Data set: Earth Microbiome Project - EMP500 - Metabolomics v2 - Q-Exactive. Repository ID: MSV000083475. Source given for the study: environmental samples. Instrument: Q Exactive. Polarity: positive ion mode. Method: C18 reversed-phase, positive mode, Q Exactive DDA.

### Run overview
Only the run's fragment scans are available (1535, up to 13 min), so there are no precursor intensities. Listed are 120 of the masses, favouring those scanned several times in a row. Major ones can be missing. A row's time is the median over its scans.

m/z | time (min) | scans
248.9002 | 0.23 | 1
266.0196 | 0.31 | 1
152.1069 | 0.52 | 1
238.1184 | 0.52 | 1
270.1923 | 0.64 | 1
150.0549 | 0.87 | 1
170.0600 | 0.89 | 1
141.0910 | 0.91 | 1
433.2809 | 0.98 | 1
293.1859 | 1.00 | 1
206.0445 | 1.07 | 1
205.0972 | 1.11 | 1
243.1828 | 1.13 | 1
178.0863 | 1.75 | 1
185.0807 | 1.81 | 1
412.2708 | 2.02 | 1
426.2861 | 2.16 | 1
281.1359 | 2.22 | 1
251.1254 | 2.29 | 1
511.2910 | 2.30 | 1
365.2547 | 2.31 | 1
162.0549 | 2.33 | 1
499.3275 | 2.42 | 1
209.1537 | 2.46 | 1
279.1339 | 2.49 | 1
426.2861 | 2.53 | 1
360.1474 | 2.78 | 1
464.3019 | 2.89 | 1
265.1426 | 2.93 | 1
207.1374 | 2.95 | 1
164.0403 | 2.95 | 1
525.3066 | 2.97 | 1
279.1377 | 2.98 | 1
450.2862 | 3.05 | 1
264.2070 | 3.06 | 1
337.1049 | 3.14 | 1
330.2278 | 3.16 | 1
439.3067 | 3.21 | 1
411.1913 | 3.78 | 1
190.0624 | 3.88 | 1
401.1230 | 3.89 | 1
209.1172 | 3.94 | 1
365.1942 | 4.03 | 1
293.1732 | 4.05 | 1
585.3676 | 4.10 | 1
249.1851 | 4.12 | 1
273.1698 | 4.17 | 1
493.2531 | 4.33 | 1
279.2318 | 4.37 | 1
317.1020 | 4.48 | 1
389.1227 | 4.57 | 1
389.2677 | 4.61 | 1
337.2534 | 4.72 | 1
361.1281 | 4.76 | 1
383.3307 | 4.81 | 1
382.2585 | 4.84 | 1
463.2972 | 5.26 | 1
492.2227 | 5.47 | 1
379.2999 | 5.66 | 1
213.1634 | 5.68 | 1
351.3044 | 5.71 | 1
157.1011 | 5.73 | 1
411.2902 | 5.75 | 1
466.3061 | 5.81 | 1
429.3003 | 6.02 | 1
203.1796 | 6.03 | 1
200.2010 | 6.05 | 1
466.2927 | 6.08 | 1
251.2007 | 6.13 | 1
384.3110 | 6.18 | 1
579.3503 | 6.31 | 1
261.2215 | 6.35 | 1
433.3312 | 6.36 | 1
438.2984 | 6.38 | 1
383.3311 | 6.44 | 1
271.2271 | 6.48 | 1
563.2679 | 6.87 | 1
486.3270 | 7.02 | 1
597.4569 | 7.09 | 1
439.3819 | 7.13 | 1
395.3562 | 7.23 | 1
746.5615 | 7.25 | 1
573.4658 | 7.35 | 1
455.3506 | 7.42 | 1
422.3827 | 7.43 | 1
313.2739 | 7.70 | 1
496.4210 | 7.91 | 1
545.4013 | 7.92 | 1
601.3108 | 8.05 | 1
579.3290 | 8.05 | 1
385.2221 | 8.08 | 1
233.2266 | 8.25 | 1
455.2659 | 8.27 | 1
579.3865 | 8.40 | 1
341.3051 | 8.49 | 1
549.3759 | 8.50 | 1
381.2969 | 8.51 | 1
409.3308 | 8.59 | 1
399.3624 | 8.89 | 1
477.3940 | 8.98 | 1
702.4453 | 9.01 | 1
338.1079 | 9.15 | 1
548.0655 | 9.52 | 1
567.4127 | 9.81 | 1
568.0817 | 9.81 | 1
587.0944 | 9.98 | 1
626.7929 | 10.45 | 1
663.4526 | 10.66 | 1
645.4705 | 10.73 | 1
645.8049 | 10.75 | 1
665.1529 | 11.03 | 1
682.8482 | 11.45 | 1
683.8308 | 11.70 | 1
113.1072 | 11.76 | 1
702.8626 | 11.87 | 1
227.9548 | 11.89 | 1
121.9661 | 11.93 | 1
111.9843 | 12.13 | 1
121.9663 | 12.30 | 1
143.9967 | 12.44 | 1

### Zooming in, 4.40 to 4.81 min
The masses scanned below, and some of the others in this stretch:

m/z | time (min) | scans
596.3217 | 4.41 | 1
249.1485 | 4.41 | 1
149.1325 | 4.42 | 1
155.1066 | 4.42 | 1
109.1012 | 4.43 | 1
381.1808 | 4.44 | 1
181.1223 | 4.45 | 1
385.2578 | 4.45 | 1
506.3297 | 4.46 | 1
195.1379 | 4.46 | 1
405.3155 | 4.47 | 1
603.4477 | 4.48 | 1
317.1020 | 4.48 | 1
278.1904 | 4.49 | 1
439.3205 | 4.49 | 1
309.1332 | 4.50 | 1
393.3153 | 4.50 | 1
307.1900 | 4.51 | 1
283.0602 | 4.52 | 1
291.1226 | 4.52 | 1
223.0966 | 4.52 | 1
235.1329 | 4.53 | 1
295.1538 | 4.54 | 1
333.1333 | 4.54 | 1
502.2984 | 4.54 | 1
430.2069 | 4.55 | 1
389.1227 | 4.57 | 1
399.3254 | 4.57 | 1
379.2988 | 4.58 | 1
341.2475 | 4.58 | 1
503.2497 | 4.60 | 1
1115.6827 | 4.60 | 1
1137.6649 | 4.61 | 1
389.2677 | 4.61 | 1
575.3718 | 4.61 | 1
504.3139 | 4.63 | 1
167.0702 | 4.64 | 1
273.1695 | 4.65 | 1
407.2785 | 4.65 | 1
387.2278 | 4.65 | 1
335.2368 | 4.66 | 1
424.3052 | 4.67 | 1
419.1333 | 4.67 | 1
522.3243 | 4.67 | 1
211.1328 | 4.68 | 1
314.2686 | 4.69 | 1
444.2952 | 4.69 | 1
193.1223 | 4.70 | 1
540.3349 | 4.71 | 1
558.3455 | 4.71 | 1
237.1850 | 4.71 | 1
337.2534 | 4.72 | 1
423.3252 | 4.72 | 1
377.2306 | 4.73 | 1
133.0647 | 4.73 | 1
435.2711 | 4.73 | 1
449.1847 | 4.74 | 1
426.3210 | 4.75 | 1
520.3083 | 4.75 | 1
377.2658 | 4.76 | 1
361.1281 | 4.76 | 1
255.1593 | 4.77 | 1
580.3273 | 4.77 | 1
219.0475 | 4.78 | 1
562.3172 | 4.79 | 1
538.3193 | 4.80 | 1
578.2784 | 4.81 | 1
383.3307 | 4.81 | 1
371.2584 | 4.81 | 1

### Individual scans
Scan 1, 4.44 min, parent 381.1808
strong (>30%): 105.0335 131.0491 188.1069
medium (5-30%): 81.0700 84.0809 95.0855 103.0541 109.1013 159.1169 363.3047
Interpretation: Likely formula C22H24N2O4 ([M+H]+, ion C22H25N2O4+).
Ranked candidates for C22H24N2O4 [M+H]+:
0.08 O=C(C=Cc1ccccc1)NCCCCC(NC(=O)c1ccccc1)C(=O)O (in silico)
0.05 O=C(C=Cc1ccccc1)NC(CCCCNC(=O)c1ccccc1)C(=O)O (in silico)
0.87 other
Peaks:
188.1069 = C12H14NO+
159.1169 = C12H15+
131.0491 = C9H7O+
109.1013 = C8H13+
105.0335 = C7H5O+
103.0541 = C8H7+
95.0855 = C7H11+
84.0809 = C5H10N+
81.0700 = C6H9+

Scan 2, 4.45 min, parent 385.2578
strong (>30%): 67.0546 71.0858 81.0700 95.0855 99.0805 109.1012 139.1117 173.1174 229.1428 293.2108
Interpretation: C21H37O6+ fits the precursor's mass; [M+H]+ of C21H36O6. Structure not assigned.
Peaks:
293.2108 = C18H29O3+ (C3H8O3 lost)
229.1428 = C12H21O4+
173.1174 = C9H17O3+
139.1117 = C9H15O+
109.1012 = C8H13+
99.0805 = C6H11O+
95.0855 = C7H11+
81.0700 = C6H9+
71.0858 = C5H11+
67.0546 = C5H7+

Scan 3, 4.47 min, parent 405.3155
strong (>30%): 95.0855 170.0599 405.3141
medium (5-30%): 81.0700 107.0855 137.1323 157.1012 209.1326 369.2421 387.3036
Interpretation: Best ion formula, uncertain: C29H41O+. This ion alone may not settle the call.
Peaks:
405.3141 = C29H41O+ precursor
387.3036 = C29H39+ (H2O lost)
209.1326 = C16H17+
157.1012 = C12H13+
137.1323 = C10H17+
107.0855 = C8H11+
95.0855 = C7H11+
81.0700 = C6H9+

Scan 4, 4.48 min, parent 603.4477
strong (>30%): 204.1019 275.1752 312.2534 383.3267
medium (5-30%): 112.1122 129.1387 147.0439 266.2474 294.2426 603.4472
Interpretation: Formula candidates: C34H59N4O5+, score 0.56. The first would be C34H58N4O5 as [M+H]+. Assuming C34H59N4O5+: peaks explained: 383.3267 C22H43N2O3+, 312.2534 C18H34NO3+, 294.2426 C18H32NO2+, 275.1752 C16H23N2O2+, 266.2474 C17H32NO+, 204.1019 C12H14NO2+, 147.0439 C9H7O2+, 129.1387 C7H17N2+, 112.1122 C7H14N+.

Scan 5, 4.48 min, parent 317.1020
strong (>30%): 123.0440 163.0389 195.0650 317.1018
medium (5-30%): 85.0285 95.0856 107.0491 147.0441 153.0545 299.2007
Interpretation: Likely formula C17H16O6 ([M+H]+, ion C17H17O6+).
Ranked candidates for C17H16O6 [M+H]+:
0.06 COc1c(O)cc2c(c1OC)OC1c3ccc(O)cc3OCC21
0.05 COc1cc(O)c(OC)c2c1C1COc3cc(O)ccc3C1O2
0.05 COc1cc(OC)c2c(c1O)OC1c3ccc(O)cc3OCC21
0.03 Pendulone, COC1=C(OC)C(=O)C(C2COc3cc(O)ccc3C2)=CC1=O
0.81 other
Peaks:
317.1018 = C17H17O6+ precursor
195.0650 = C10H11O4+
163.0389 = C9H7O3+
153.0545 = C8H9O3+
147.0441 = C9H7O2+
123.0440 = C7H7O2+
107.0491 = C7H7O+
95.0856 = C7H11+
85.0285 = C4H5O2+

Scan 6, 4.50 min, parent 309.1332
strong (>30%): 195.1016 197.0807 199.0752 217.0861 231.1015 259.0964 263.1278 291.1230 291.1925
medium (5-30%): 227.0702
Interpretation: Likely formula C16H20O6 ([M+H]+, ion C16H21O6+).
Ranked candidates for C16H20O6 [M+H]+:
0.10 COC1=C(OC)C(=O)C(CC=C(C)CCC(=O)O)=C(C)C1=O
0.07 COC1=C(OC)C(=O)C(CCC2(C)CCC(=O)O2)=C(C)C1=O
0.05 COCC12C(=O)C(OC)=CC(=O)C1CC=C(C)C2CC(=O)O
0.78 other
Peaks:
291.1230 = C16H19O5+ (H2O lost)
263.1278 = C15H19O4+ (CH2O2 lost)
259.0964 = C15H15O4+
231.1015 = C14H15O3+ (C2H6O3 lost)
227.0702 = C14H11O3+
217.0861 = C13H13O3+ (C3H8O3 lost)
199.0752 = C13H11O2+
197.0807 = C10H13O4+
195.1016 = C11H15O3+

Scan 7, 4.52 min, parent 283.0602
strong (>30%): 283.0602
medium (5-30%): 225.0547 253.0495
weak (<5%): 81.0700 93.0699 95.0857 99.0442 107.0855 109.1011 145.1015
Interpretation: Likely formula C16H10O5 ([M+H]+, ion C16H11O5+).
Ranked candidates for C16H10O5 [M+H]+:
0.48 Pseudobaptigenin, O=c1c(-c2ccc3c(c2)OCO3)coc2cc(O)ccc12
0.09 2-(1,3-benzodioxol-5-yl)-3-hydroxychromen-4-one, O=c1c(O)c(-c2ccc3c(c2)OCO3)oc2ccccc12
0.03 O=c1c(-c2cc3c(cc2O)OCO3)coc2ccccc12 (in silico)
0.03 O=c1cc(-c2cc3c(cc2O)OCO3)oc2ccccc12 (in silico)
0.37 other
Peaks:
283.0602 = C16H11O5+ precursor
253.0495 = C15H9O4+ (CH2O lost)
225.0547 = C14H9O3+ (C2H2O2 lost)

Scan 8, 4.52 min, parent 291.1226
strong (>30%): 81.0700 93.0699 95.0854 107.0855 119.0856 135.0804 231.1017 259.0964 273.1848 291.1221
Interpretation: Elutes with scan 6, and the two masses fit one molecule, C16H20O6, as [M+H]+ there and [M+H-H2O]+ here. So this ion is probably C16H19O5+.
Peaks:
291.1221 = C16H19O5+ precursor
259.0964 = C15H15O4+ (CH4O lost)
231.1017 = C14H15O3+ (C2H4O2 lost)
135.0804 = C9H11O+
119.0856 = C9H11+
107.0855 = C8H11+
95.0854 = C7H11+
93.0699 = C7H9+
81.0700 = C6H9+

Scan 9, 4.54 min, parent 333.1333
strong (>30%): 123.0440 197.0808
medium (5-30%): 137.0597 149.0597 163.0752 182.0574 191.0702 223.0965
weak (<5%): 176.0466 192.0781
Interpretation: Level 3: related to the [M+H]+ ion of 3-(2-Hydroxy-3,4-dimethoxyphenyl)-7-chromanol, COc1ccc(C2COc3cc(O)ccc3C2)c(O)c1OC, with +CH2O (+30.0106 Da). Likely C18H20O6, observed as [M+H]+. Treat the relationship as a lead only.
Peaks:
223.0965 = C12H15O4+
197.0808 = C10H13O4+
191.0702 = C11H11O3+
182.0574 = C9H10O4+•
163.0752 = C10H11O2+
149.0597 = C9H9O2+
137.0597 = C8H9O2+
123.0440 = C7H7O2+

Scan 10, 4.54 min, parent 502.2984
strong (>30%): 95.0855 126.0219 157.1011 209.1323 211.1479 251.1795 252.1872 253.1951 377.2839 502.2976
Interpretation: Formula candidates: C29H44NO4S+, score 0.83. Assuming C29H44NO4S+: assigned product ions: 377.2839 C27H37O+, 253.1951 C19H25+, 251.1795 C19H23+, 211.1479 C16H19+, 209.1323 C16H17+, 157.1011 C12H13+, 126.0219 C2H8NO3S+, 95.0855 C7H11+.

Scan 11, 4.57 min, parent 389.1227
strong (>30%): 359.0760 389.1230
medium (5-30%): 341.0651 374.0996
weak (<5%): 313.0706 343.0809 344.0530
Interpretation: Likely formula C20H20O8 ([M+H]+, ion C20H21O8+). Class: Flavonoids.
Peaks:
389.1230 = C20H21O8+ precursor
374.0996 = C19H18O8+•
359.0760 = C18H15O8+ (C2H6 lost)
341.0651 = C18H13O7+
313.0706 = C17H13O6+ (C3H8O2 lost)

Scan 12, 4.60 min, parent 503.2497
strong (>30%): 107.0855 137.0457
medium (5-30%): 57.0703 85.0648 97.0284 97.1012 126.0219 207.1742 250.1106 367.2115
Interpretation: Fragments with one fitting formula: 137.0457 C5H5N4O+, 107.0855 C8H11+, 97.1012 C7H13+, 97.0284 C5H5O2+, 85.0648 C5H9O+, 57.0703 C4H9+. Formula candidates: C25H35N4O7+, score 0.23.

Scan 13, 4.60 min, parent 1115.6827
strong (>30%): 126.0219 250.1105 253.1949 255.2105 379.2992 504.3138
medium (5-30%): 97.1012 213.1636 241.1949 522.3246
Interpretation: Tentatively CC(CCCC(C)C1CCC2C3C(O)CC4CC(O)CCC4(C)C3CC(O)C12C)C(=O)NCCS(=O)(=O)O or a related isomer (C29H51NO7S, [2M+H]+). This ion alone may not settle the call.
Peaks:
504.3138 = C29H46NO4S+
255.2105 = C19H27+
253.1949 = C19H25+
250.1105 = C10H20NO4S+
241.1949 = C18H25+
213.1636 = C16H21+
126.0219 = C2H8NO3S+
97.1012 = C7H13+

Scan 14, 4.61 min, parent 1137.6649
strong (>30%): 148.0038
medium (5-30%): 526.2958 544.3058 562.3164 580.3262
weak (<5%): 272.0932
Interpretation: Appears at about the same time as scan 13, and together they fit one molecule, C29H51NO7S, as [2M+H]+ there and [2M+Na]+ here. Tentatively CC(CCCC(C)C1CCC2C3C(O)CC4CC(O)CCC4(C)C3CC(O)C12C)C(=O)NCCS(=O)(=O)O or a related isomer (C29H51NO7S, [2M+Na]+). This ion alone may not settle the call.

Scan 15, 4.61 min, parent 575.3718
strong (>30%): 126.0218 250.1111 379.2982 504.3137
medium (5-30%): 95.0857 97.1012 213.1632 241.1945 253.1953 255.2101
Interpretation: Elutes with scan 13, and the two masses fit one molecule, C29H51NO7S, as [2M+H]+ there and [M+NH4]+ here. Tentatively CC(CCCC(C)C1CCC2C3C(O)CC4CC(O)CCC4(C)C3CC(O)C12C)C(=O)NCCS(=O)(=O)O or a related isomer (C29H51NO7S, [M+NH4]+).
Ranked candidates for C29H51NO7S [M+NH4]+:
0.25 CC(CCCC(C)C1CCC2C3C(O)CC4CC(O)CCC4(C)C3CC(O)C12C)C(=O)NCCS(=O)(=O)O
0.75 other
Peaks:
504.3137 = C29H46NO4S+
255.2101 = C19H27+
253.1953 = C19H25+
250.1111 = C10H20NO4S+
241.1945 = C18H25+
213.1632 = C16H21+
126.0218 = C2H8NO3S+
97.1012 = C7H13+
95.0857 = C7H11+

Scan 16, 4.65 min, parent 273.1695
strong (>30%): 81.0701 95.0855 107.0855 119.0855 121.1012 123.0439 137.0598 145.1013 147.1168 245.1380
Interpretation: Best ion formula, uncertain: C14H25O5+.
Peaks:
245.1380 = C12H21O5+ (C2H4 lost)
147.1168 = C11H15+
145.1013 = C11H13+
137.0598 = C8H9O2+
123.0439 = C7H7O2+
121.1012 = C9H13+
119.0855 = C9H11+
107.0855 = C8H11+
95.0855 = C7H11+
81.0701 = C6H9+

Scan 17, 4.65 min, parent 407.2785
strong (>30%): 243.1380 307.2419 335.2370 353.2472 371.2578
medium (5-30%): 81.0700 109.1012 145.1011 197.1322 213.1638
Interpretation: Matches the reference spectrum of 3-alpha-7-beta-12-keto. Formula C24H38O5, ion [M+H]+, structure CC(CCC(=O)O)C1CCC2C3C(O)CC4CC(O)CCC4(C)C3CC(=O)C12C.
Peaks:
371.2578 = C24H35O3+ (2 H2O lost)
353.2472 = C24H33O2+ (3 H2O lost)
335.2370 = C24H31O+
307.2419 = C23H31+
213.1638 = C16H21+
197.1322 = C15H17+
145.1011 = C11H13+
109.1012 = C8H13+
81.0700 = C6H9+

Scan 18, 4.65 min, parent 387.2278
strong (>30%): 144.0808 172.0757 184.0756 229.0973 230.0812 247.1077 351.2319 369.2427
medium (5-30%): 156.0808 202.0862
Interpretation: Fragments with one fitting formula: 156.0808 C11H10N+, 144.0808 C10H10N+.

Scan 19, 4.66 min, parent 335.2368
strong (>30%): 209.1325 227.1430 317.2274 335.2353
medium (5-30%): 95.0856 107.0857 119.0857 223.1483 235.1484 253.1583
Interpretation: Best ion formula, uncertain: C24H31O+. Possibly formed in the source.
Peaks:
335.2353 = C24H31O+ precursor
253.1583 = C18H21O+ (C6H10 lost)
235.1484 = C18H19+
227.1430 = C16H19O+
223.1483 = C17H19+
209.1325 = C16H17+
119.0857 = C9H11+
107.0857 = C8H11+
95.0856 = C7H11+

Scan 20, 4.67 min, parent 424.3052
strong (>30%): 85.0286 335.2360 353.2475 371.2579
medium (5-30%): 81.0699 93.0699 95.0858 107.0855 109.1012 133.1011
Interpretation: Comes out with scan 17, and together they fit one molecule, C24H38O5, as [M+H]+ there and [M+NH4]+ here. Without that clue: Likely 3-Dehydrocholic acid, CC(CCC(=O)O)C1CCC2C3C(O)CC4CC(=O)CCC4(C)C3CC(O)C12C or a close isomer (C24H38O5, [M+NH4]+).
Ranked candidates for C24H38O5 [M+NH4]+:
0.36 3-Dehydrocholic acid, CC(CCC(=O)O)C1CCC2C3C(O)CC4CC(=O)CCC4(C)C3CC(O)C12C
0.64 other
Peaks:
371.2579 = C24H35O3+ (2 H2O + NH3 lost)
353.2475 = C24H33O2+
335.2360 = C24H31O+
133.1011 = C10H13+
109.1012 = C8H13+
107.0855 = C8H11+
95.0858 = C7H11+
93.0699 = C7H9+
85.0286 = C4H5O2+
81.0699 = C6H9+

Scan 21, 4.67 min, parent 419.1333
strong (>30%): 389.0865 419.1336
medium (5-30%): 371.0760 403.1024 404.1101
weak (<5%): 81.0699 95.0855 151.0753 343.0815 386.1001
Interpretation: Tentatively 7-Hydroxy-3,3',4',5,6,8-hexamethoxyflavone, COc1ccc(-c2oc3c(OC)c(O)c(OC)c(OC)c3c(=O)c2OC)cc1OC or a related isomer (C21H22O9, [M+H]+).
Peaks:
419.1336 = C21H23O9+ precursor
404.1101 = C20H20O9+•
403.1024 = C20H19O9+ (CH4 lost)
389.0865 = C19H17O9+ (C2H6 lost)
371.0760 = C19H15O8+
151.0753 = C9H11O2+

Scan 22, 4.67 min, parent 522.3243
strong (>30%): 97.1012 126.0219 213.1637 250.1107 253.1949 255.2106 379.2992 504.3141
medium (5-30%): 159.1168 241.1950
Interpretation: Appears at about the same time as scan 13, and together they fit one molecule, C29H51NO7S, as [2M+H]+ there and [M+H-2H2O]+ here. The ion is then C29H48NO5S+.
Peaks:
504.3141 = C29H46NO4S+ (H2O lost)
379.2992 = C27H39O+
255.2106 = C19H27+
253.1949 = C19H25+
250.1107 = C10H20NO4S+
241.1950 = C18H25+
213.1637 = C16H21+
159.1168 = C12H15+
126.0219 = C2H8NO3S+

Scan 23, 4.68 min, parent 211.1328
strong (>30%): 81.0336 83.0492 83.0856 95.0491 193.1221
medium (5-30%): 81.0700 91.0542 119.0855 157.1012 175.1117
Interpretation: Ion formula C12H19O3+; adduct and structure open.
Peaks:
193.1221 = C12H17O2+ (H2O lost)
175.1117 = C12H15O+ (2 H2O lost)
157.1012 = C12H13+ (3 H2O lost)
119.0855 = C9H11+ (C3H8O3 lost)
95.0491 = C6H7O+
91.0542 = C7H7+
83.0856 = C6H11+
83.0492 = C5H7O+
81.0700 = C6H9+
81.0336 = C5H5O+

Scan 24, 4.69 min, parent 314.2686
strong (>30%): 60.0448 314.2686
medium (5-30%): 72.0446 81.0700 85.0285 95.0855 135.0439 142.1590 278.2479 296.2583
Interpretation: Ion formula C18H36NO3+; adduct and structure open.
Peaks:
314.2686 = C18H36NO3+ precursor
296.2583 = C18H34NO2+ (H2O lost)
278.2479 = C18H32NO+ (2 H2O lost)
142.1590 = C9H20N+
95.0855 = C7H11+
85.0285 = C4H5O2+
81.0700 = C6H9+
72.0446 = C3H6NO+
60.0448 = C2H6NO+

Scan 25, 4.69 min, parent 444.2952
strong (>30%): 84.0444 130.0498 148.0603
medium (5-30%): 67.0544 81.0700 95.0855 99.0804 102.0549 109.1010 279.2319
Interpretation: Tentatively 2-(17-carboxyheptadecanoylamino)pentanedioic acid, O=C(O)CCCCCCCCCCCCCCCCC(=O)NC(CCC(=O)O)C(=O)O or a related isomer (C23H41NO7, [M+H]+).
Ranked candidates for C23H41NO7 [M+H]+:
0.17 2-(17-carboxyheptadecanoylamino)pentanedioic acid, O=C(O)CCCCCCCCCCCCCCCCC(=O)NC(CCC(=O)O)C(=O)O
0.05 O=C(O)CCC(NC(=O)CCCCCCCC1OC1CCCCCCCCO)C(=O)O (in silico)
0.04 CCCCCCC(O)CC1OC1CCCCCCCC(=O)NC(CCC(=O)O)C(=O)O (in silico)
0.74 other
Peaks:
279.2319 = C18H31O2+
148.0603 = C5H10NO4+
130.0498 = C5H8NO3+
109.1010 = C8H13+
102.0549 = C4H8NO2+
99.0804 = C6H11O+
95.0855 = C7H11+
84.0444 = C4H6NO+
81.0700 = C6H9+
67.0544 = C5H7+

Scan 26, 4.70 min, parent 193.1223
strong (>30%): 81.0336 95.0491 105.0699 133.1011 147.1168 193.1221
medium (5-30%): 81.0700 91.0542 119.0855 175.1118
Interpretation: Ion formula C12H17O2+; adduct and structure open.
Peaks:
193.1221 = C12H17O2+ precursor
175.1118 = C12H15O+ (H2O lost)
147.1168 = C11H15+ (CH2O2 lost)
133.1011 = C10H13+ (C2H4O2 lost)
119.0855 = C9H11+ (C3H6O2 lost)
105.0699 = C8H9+ (C4H8O2 lost)
95.0491 = C6H7O+ (C6H10O lost)
91.0542 = C7H7+
81.0700 = C6H9+
81.0336 = C5H5O+

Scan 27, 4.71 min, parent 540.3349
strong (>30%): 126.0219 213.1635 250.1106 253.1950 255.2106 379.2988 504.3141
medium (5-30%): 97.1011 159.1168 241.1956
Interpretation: Ion formula C29H50NO6S+; adduct and structure open.
Ranked candidates for C29H51NO7S [M+H-H2O]+:
0.26 CC(CCCC(C)C1CCC2C3C(O)CC4CC(O)CCC4(C)C3CC(O)C12C)C(=O)NCCS(=O)(=O)O
0.74 other
Peaks:
504.3141 = C29H46NO4S+ (2 H2O lost)
379.2988 = C27H39O+
255.2106 = C19H27+
253.1950 = C19H25+
250.1106 = C10H20NO4S+
241.1956 = C18H25+
213.1635 = C16H21+
159.1168 = C12H15+
126.0219 = C2H8NO3S+
97.1011 = C7H13+

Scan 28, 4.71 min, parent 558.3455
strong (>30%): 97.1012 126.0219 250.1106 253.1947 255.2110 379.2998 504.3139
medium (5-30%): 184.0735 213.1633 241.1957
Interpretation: Likely formula C29H51NO7S ([M+H]+, ion C29H52NO7S+).
Peaks:
504.3139 = C29H46NO4S+ (3 H2O lost)
379.2998 = C27H39O+
255.2110 = C19H27+
253.1947 = C19H25+
250.1106 = C10H20NO4S+
241.1957 = C18H25+
213.1633 = C16H21+
126.0219 = C2H8NO3S+
97.1012 = C7H13+

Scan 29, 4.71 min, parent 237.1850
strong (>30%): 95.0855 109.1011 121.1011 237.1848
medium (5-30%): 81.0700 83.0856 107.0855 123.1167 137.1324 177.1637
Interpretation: Ion formula C15H25O2+; adduct and structure open.
Peaks:
237.1848 = C15H25O2+ precursor
177.1637 = C13H21+ (C2H4O2 lost)
137.1324 = C10H17+
123.1167 = C9H15+
121.1011 = C9H13+
109.1011 = C8H13+
107.0855 = C8H11+
95.0855 = C7H11+
83.0856 = C6H11+
81.0700 = C6H9+

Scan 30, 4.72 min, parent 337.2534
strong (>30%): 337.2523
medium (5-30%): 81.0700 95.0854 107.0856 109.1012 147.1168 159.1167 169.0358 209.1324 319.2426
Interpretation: Best ion formula, uncertain: C24H33O+. This scan alone may not settle the call.
Peaks:
337.2523 = C24H33O+ precursor
319.2426 = C24H31+ (H2O lost)
209.1324 = C16H17+
159.1167 = C12H15+
147.1168 = C11H15+
109.1012 = C8H13+
107.0856 = C8H11+
95.0854 = C7H11+
81.0700 = C6H9+

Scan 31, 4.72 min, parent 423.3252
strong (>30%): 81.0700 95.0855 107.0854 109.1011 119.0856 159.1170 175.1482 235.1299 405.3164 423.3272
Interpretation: Ion formula C29H43O2+; adduct and structure open.
Peaks:
423.3272 = C29H43O2+ precursor
405.3164 = C29H41O+ (H2O lost)
175.1482 = C13H19+
159.1170 = C12H15+
119.0856 = C9H11+
109.1011 = C8H13+
107.0854 = C8H11+
95.0855 = C7H11+
81.0700 = C6H9+

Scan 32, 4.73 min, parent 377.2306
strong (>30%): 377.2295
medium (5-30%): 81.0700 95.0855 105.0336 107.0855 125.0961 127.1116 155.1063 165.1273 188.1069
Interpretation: Fragments with one fitting formula: 165.1273 C11H17O+, 155.1063 C9H15O2+, 127.1116 C8H15O+, 125.0961 C8H13O+, 107.0855 C8H11+, 95.0855 C7H11+, 81.0700 C6H9+.

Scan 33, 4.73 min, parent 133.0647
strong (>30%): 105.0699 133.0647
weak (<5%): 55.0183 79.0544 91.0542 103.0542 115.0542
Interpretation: Ion formula C9H9O+; adduct and structure open.
Peaks:
133.0647 = C9H9O+ precursor
105.0699 = C8H9+ (CO lost)
103.0542 = C8H7+ (CH2O lost)
91.0542 = C7H7+ (C2H2O lost)
79.0544 = C6H7+ (C3H2O lost)

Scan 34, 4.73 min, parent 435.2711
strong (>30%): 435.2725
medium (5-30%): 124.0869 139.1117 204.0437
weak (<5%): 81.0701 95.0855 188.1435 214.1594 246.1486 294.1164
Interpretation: Fragments with one fitting formula: 139.1117 C9H15O+, 124.0869 C6H10N3+, 95.0855 C7H11+, 81.0701 C6H9+. Formula candidates: C21H35N6O4+, score 0.18.

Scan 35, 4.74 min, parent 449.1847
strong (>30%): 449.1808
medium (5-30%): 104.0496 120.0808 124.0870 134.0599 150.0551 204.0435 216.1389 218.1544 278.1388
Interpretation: Fragments with one fitting formula: 124.0870 C6H10N3+, 120.0808 C8H10N+, 104.0496 C7H6N+. Formula candidates: C24H26ClN6O+, score 0.24; C21H29N4O5S+, score 0.11.

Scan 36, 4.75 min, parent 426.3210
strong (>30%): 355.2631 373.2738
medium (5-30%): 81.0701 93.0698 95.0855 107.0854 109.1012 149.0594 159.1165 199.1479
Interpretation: Formula C24H40O5, ion [M+NH4]+. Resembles cholic acid (CC(CCC(=O)O)C1CCC2C3C(O)CC4CC(O)CCC4(C)C3CC(O)C12C) but not peak for peak; possibly an isomer.
Peaks:
373.2738 = C24H37O3+ (2 H2O + NH3 lost)
355.2631 = C24H35O2+
199.1479 = C15H19+
159.1165 = C12H15+
109.1012 = C8H13+
107.0854 = C8H11+
95.0855 = C7H11+
93.0698 = C7H9+
81.0701 = C6H9+

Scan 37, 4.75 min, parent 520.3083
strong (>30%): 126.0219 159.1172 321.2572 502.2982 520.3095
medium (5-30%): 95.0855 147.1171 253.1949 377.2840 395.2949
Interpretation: Best ion formula, uncertain: C29H46NO5S+.
Peaks:
520.3095 = C29H46NO5S+ precursor
502.2982 = C29H44NO4S+ (H2O lost)
395.2949 = C27H39O2+
377.2840 = C27H37O+
321.2572 = C24H33+
253.1949 = C19H25+
159.1172 = C12H15+
147.1171 = C11H15+
126.0219 = C2H8NO3S+
95.0855 = C7H11+

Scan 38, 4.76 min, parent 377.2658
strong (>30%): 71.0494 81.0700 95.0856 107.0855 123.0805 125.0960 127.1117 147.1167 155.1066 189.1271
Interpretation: Best ion formula, uncertain: C21H38NaO4+. This ion alone may not settle the call.
Peaks:
189.1271 = C13H17O+
155.1066 = C9H15O2+
147.1167 = C11H15+
127.1117 = C8H15O+
125.0960 = C8H13O+
123.0805 = C8H11O+
107.0855 = C8H11+
95.0856 = C7H11+
81.0700 = C6H9+
71.0494 = C4H7O+

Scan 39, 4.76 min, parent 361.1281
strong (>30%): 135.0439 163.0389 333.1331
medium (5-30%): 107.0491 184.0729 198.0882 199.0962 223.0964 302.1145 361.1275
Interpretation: Likely formula C19H20O7 ([M+H]+, ion C19H21O7+).
Ranked candidates for C19H20O7 [M+H]+:
0.14 COc1cc(C2COc3cc(O)ccc3C2=O)c(OC)c(OC)c1OC (in silico)
0.08 COc1cc(OC)c(C2COc3cc(O)ccc3C2=O)c(OC)c1OC (in silico)
0.78 other
Peaks:
361.1275 = C19H21O7+ precursor
333.1331 = C18H21O6+ (CO lost)
302.1145 = C17H18O5+•
223.0964 = C12H15O4+
199.0962 = C10H15O4+
198.0882 = C10H14O4+•
163.0389 = C9H7O3+
135.0439 = C8H7O2+
107.0491 = C7H7O+

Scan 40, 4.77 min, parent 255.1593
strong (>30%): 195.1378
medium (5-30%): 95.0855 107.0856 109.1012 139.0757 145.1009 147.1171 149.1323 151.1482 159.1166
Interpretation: Likely formula C14H22O4 ([M+H]+, ion C14H23O4+).
Peaks:
195.1378 = C12H19O2+ (C2H4O2 lost)
159.1166 = C12H15+
151.1482 = C11H19+
149.1323 = C11H17+
147.1171 = C11H15+
145.1009 = C11H13+
139.0757 = C8H11O2+
109.1012 = C8H13+
107.0856 = C8H11+
95.0855 = C7H11+

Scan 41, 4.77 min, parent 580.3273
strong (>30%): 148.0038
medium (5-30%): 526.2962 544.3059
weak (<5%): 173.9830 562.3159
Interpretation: Elutes with scan 28, and together they fit one molecule, C29H51NO7S, as [M+H]+ there and [M+Na]+ here. Tentatively CC(CCCC(C)C1CCC2C3C(O)CC4CC(O)CCC4(C)C3CC(O)C12C)C(=O)NCCS(=O)(=O)O or a related isomer (C29H51NO7S, [M+Na]+).
Peaks:
562.3159 = C29H49NNaO6S+ (H2O lost)

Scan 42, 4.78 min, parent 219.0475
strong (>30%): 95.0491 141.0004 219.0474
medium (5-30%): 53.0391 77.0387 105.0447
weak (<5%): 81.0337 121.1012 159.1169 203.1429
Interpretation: [M+H]+ of C12H10O2S, probably Diphenylsulfone, O=S(=O)(c1ccccc1)c1ccccc1.
Ranked candidates for C12H10O2S [M+H]+:
0.89 Diphenylsulfone, O=S(=O)(c1ccccc1)c1ccccc1
0.11 other
Peaks:
219.0474 = C12H11O2S+ precursor
141.0004 = C6H5O2S+ (piece *S(=O)(=O)c1ccccc1)
95.0491 = C6H7O+
77.0387 = C6H5+ phenyl
53.0391 = C4H5+

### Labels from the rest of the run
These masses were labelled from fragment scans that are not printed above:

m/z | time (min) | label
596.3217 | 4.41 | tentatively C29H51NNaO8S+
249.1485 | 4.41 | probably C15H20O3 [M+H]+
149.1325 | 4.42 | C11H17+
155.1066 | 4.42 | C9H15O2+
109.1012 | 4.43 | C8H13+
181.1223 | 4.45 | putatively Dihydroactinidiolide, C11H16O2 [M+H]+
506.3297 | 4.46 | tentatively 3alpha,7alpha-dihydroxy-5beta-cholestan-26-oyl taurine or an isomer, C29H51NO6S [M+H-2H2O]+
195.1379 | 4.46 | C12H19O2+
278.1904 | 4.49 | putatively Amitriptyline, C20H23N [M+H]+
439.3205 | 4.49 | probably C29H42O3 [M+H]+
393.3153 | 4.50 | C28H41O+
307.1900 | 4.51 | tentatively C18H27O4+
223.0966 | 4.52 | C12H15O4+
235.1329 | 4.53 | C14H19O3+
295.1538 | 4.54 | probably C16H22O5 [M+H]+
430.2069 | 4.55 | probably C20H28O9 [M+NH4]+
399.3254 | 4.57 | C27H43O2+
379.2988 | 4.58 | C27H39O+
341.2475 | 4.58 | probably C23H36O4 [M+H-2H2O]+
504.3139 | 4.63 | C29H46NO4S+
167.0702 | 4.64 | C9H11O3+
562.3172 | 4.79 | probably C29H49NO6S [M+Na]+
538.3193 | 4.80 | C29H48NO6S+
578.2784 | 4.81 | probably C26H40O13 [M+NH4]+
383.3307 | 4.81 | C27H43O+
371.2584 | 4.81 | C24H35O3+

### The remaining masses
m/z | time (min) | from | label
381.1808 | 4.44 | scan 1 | probably C22H24N2O4 [M+H]+
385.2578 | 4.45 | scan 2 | probably C21H36O6 [M+H]+
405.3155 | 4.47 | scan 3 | tentatively C29H41O+
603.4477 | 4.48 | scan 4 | unlabelled
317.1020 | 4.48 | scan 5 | probably C17H16O6 [M+H]+
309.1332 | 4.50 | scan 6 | probably C16H20O6 [M+H]+
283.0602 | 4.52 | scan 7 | probably C16H10O5 [M+H]+
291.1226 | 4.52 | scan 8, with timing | probably [M+H-H2O]+ of the molecule that gives 309.1332 (C16H20O6)
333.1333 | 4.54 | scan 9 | probably C18H20O6 [M+H]+
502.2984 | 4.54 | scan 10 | unlabelled
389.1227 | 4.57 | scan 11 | probably C20H20O8 [M+H]+
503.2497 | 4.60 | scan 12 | unlabelled
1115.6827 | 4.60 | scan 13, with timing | probably [2M+H]+ of the molecule that gives 575.3718 (C29H51NO7S)
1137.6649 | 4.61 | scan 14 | tentatively CC(CCCC(C)C1CCC2C3C(O)CC4CC(O)CCC4(C)C3CC(O)C12C)C(=O)NCCS(=O)(=O)O or an isomer, C29H51NO7S [2M+Na]+
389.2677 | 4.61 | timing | probably [M+H-H2O]+ of the molecule that gives 407.2785 (putatively 3-alpha-7-beta-12-keto)
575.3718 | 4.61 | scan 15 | tentatively CC(CCCC(C)C1CCC2C3C(O)CC4CC(O)CCC4(C)C3CC(O)C12C)C(=O)NCCS(=O)(=O)O or an isomer, C29H51NO7S [M+NH4]+
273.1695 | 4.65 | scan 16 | tentatively C14H25O5+
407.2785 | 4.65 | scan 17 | putatively 3-alpha-7-beta-12-keto, C24H38O5 [M+H]+
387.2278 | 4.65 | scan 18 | unlabelled
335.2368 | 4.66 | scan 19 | tentatively C24H31O+
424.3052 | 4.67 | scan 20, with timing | likely 3-Dehydrocholic acid or an isomer, C24H38O5 [M+NH4]+, though it may just be [M+NH4]+ of the molecule that gives 407.2785 (putatively 3-alpha-7-beta-12-keto)
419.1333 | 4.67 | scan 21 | tentatively 7-Hydroxy-3,3',4',5,6,8-hexamethoxyflavone or an isomer, C21H22O9 [M+H]+
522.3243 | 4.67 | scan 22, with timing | probably [M+H-2H2O]+ of the molecule that gives 575.3718 (C29H51NO7S)
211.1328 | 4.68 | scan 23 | C12H19O3+
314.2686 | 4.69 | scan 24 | C18H36NO3+
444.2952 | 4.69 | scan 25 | tentatively 2-(17-carboxyheptadecanoylamino)pentanedioic acid or an isomer, C23H41NO7 [M+H]+
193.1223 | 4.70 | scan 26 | C12H17O2+
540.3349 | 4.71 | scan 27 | C29H50NO6S+
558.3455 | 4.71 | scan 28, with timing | probably [M+H]+ of the molecule that gives 580.3273 (C29H51NO7S)
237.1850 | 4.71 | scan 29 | C15H25O2+
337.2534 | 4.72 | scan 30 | tentatively C24H33O+
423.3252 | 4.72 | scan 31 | C29H43O2+
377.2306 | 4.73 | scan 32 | unlabelled
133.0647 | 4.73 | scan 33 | C9H9O+
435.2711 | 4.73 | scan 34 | unlabelled
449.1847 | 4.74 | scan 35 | unlabelled
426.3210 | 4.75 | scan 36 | tentatively cholic acid or an isomer, C24H40O5 [M+NH4]+
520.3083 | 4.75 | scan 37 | tentatively C29H46NO5S+
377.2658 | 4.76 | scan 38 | tentatively C21H38NaO4+
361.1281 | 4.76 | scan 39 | probably C19H20O7 [M+H]+
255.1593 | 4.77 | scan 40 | probably C14H22O4 [M+H]+
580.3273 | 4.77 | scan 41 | tentatively CC(CCCC(C)C1CCC2C3C(O)CC4CC(O)CCC4(C)C3CC(O)C12C)C(=O)NCCS(=O)(=O)O or an isomer, C29H51NO7S [M+Na]+
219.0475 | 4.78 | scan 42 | likely Diphenylsulfone, C12H10O2S [M+H]+, usually a lab contaminant

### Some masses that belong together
- At 4.50 min, 2 masses probably come from one molecule, C16H20O6: 309.1332 [M+H]+ and 291.1226 [M+H-H2O]+.
- At 4.61 min, 3 masses probably come from one molecule, tentatively CC(CCCC(C)C1CCC2C3C(O)CC4CC(O)CCC4(C)C3CC(O)C12C)C(=O)NCCS(=O)(=O)O or an isomer (C29H51NO7S): 575.3718 [M+NH4]+, 522.3243 [M+H-2H2O]+ and 1115.6827 [2M+H]+.
- At 4.65 min, 2 masses probably come from one molecule, putatively 3-alpha-7-beta-12-keto (C24H38O5): 407.2785 [M+H]+ and 389.2677 [M+H-H2O]+.
- At 4.77 min, 2 masses probably come from one molecule, tentatively CC(CCCC(C)C1CCC2C3C(O)CC4CC(O)CCC4(C)C3CC(O)C12C)C(=O)NCCS(=O)(=O)O or an isomer (C29H51NO7S): 580.3273 [M+Na]+ and 558.3455 [M+H]+.